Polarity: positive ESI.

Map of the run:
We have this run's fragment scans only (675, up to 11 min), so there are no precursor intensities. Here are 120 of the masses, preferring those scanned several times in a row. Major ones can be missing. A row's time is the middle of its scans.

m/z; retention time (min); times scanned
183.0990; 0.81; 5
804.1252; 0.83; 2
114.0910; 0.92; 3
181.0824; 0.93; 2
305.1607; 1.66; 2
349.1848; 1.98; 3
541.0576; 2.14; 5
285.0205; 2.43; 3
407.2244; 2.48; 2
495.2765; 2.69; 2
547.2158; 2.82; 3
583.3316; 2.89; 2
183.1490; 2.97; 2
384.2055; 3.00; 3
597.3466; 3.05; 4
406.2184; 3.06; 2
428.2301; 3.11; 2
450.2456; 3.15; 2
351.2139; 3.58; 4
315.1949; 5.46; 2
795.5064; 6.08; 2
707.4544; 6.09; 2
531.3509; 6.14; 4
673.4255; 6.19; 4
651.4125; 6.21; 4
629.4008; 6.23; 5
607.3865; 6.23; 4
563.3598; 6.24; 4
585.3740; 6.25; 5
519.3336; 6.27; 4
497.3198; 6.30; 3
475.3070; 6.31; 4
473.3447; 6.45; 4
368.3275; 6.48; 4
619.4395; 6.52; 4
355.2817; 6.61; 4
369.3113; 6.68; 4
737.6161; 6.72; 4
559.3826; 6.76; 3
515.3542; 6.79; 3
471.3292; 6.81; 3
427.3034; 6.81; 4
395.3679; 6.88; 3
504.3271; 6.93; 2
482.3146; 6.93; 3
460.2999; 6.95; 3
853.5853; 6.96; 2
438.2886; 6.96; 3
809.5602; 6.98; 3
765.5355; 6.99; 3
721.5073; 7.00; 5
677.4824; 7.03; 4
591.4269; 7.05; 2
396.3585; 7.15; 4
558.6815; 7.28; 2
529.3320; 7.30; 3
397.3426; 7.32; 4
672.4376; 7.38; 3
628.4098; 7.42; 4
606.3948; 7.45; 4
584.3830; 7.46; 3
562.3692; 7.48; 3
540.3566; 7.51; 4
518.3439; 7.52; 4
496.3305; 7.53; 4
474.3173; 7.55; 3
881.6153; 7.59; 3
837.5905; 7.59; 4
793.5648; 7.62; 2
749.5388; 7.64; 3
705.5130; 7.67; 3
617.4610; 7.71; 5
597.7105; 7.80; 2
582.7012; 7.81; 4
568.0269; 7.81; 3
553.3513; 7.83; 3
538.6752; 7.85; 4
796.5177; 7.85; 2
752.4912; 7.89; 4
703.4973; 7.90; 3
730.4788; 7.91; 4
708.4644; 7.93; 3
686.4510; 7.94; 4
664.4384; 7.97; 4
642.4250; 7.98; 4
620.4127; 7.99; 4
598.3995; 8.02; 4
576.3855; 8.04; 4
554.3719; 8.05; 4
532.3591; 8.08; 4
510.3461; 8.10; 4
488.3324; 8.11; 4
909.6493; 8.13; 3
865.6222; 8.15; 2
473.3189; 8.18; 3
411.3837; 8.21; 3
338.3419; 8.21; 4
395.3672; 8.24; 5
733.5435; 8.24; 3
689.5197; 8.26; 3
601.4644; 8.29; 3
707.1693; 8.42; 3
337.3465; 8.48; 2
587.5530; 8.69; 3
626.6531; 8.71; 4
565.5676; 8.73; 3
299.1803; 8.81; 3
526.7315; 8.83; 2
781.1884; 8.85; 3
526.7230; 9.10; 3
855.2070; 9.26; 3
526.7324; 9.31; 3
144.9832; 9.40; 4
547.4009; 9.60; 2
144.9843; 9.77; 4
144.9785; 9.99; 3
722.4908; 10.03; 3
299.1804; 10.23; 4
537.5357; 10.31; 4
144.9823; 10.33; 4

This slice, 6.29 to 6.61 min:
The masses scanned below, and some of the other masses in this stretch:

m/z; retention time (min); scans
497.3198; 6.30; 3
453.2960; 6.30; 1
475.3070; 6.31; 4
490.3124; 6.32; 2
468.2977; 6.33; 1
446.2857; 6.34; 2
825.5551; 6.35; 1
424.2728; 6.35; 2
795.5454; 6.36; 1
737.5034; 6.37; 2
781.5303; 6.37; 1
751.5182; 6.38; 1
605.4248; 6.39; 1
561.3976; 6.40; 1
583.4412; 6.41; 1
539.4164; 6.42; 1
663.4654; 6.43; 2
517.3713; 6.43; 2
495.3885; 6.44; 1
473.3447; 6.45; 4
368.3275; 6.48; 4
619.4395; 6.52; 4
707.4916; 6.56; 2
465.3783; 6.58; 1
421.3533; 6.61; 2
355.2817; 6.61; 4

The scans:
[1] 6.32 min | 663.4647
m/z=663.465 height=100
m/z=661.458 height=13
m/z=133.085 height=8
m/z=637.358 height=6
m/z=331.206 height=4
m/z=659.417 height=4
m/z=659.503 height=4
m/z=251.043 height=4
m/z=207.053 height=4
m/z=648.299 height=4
Ion formula C33H68NaO11+; adduct and structure open. Another ion of the same compound would help confirm this.

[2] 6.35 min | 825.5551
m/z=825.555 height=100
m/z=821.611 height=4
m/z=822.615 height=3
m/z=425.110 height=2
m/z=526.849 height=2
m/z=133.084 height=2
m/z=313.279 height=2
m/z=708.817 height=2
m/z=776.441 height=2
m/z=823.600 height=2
Tentative composition C40H82NaO15+. Another ion of the same compound would help confirm this.

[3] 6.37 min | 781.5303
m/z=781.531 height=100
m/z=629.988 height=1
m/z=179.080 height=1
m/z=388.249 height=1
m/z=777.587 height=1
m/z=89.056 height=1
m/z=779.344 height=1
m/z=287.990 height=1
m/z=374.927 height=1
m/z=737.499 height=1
Tentative composition C38H78NaO14+. Another ion of the same compound would help confirm this.

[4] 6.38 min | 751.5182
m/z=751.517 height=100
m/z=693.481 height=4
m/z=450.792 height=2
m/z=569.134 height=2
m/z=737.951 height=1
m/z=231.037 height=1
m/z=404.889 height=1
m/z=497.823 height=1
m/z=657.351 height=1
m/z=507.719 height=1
Tentative composition C43H77O6P2+. A better scan would help confirm this.

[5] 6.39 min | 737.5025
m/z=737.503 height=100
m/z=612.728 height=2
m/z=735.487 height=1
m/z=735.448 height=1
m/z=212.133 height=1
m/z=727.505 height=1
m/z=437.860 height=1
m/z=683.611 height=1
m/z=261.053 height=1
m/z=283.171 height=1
Tentative composition C36H74NaO13+. A better scan would help confirm this.

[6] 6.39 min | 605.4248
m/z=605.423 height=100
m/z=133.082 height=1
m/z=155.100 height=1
Tentative composition C30H62NaO10+. A better scan would help confirm this.

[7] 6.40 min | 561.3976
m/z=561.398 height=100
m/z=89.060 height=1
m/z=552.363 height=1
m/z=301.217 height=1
Tentative composition C28H58NaO9+.
Assigned peaks:
89.060 C4H9O2+
301.217 C20H29O2+
561.398 C28H58NaO9+ precursor
Structure candidates for C28H58O9 [M+Na]+, most likely first:
Octaethylene glycol monododecyl ether, CCCCCCCCCCCCOCCOCCOCCOCCOCCOCCOCCOCCO (49%)
none of these (51%)

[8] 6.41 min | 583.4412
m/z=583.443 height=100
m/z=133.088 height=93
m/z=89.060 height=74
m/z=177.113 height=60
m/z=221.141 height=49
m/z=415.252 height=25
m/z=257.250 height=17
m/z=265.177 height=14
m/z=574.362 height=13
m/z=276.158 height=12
Ion formula C30H63O10+; adduct and structure open. A better scan would help confirm this.

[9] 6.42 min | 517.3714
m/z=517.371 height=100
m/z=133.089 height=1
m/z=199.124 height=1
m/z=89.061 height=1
Tentative composition C26H54NaO8+. A better scan would help confirm this.

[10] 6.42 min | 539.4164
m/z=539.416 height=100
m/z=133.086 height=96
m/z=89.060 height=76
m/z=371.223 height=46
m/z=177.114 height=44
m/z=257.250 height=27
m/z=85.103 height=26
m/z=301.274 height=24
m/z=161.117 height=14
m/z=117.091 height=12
Likely formula C28H58O9 ([M+H]+, ion C28H59O9+). Class: Organooxygen compounds. A better scan would help confirm this.
Assigned peaks:
89.060 C4H9O2+
117.091 C6H13O2+
133.086 C6H13O3+
161.117 C8H17O3+
301.274 C18H37O3+
539.416 C28H59O9+ precursor
Structure candidates for C28H58O9 [M+H]+, most likely first:
Octaethylene glycol monododecyl ether, CCCCCCCCCCCCOCCOCCOCCOCCOCCOCCOCCOCCO (41%)
none of these (59%)

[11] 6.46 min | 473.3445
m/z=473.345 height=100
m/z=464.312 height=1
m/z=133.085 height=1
Tentative composition C24H50NaO7+. A better scan would help confirm this.

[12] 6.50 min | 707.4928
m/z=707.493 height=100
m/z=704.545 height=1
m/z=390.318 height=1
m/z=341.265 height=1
Tentative composition C46H69NaO2P+. A better scan would help confirm this.

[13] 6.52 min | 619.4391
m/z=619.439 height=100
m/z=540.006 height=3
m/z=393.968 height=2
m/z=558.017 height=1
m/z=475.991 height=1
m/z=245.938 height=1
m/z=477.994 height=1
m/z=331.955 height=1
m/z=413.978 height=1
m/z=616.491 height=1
Ion formula C31H64NaO10+; adduct and structure open. Another ion of the same compound would help confirm this.

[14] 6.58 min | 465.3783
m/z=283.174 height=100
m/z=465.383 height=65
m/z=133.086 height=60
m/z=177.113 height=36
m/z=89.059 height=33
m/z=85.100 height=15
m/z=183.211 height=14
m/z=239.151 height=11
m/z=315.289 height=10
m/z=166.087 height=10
Fragments with one fitting formula: 133.086 C6H13O3+, 89.059 C4H9O2+, 85.100 C6H13+. Commonly read as 133.086 (polyethylene glycol unit), 89.059 (polyethylene glycol unit), though other structures fit. Formula: undetermined. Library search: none.

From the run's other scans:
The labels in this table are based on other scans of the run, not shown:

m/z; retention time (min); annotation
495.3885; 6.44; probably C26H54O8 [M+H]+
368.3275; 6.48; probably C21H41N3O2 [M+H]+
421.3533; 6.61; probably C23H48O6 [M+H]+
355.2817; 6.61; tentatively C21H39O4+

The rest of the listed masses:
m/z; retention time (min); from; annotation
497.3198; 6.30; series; likely a PEG-type polymer or detergent, in a series with steps of C2H4O
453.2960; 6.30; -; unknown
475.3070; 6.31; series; likely a PEG-type polymer or detergent, in a series with steps of C2H4O
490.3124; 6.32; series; likely a PEG-type polymer or detergent, in a series with steps of C2H4O
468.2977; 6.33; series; likely a PEG-type polymer or detergent, in a series with steps of C2H4O
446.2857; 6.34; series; likely a PEG-type polymer or detergent, in a series with steps of C2H4O
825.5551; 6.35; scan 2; tentatively C40H82NaO15+
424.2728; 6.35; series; likely a PEG-type polymer or detergent, in a series with steps of C2H4O
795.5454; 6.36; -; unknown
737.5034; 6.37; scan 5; tentatively C36H74NaO13+
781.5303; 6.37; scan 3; tentatively C38H78NaO14+
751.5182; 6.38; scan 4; tentatively C43H77O6P2+
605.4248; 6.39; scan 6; tentatively C30H62NaO10+
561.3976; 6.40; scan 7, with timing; probably [M+Na]+ of the molecule that gives 539.4164 (C28H58O9)
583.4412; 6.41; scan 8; probably C30H63O10+
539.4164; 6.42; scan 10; probably C28H58O9 [M+H]+
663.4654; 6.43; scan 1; probably C33H68NaO11+
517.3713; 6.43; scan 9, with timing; probably [M+Na]+ of the molecule that gives 495.3885 (C26H54O8)
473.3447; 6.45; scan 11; tentatively C24H50NaO7+
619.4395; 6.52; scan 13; probably C31H64NaO10+
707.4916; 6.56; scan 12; tentatively C46H69NaO2P+
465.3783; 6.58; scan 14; unknown

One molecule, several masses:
- At 6.42 min, 2 masses probably come from one molecule, C28H58O9: 539.4164 [M+H]+ and 561.3976 [M+Na]+.
- At 6.44 min, 2 masses probably come from one molecule, C26H54O8: 495.3885 [M+H]+ and 517.3713 [M+Na]+.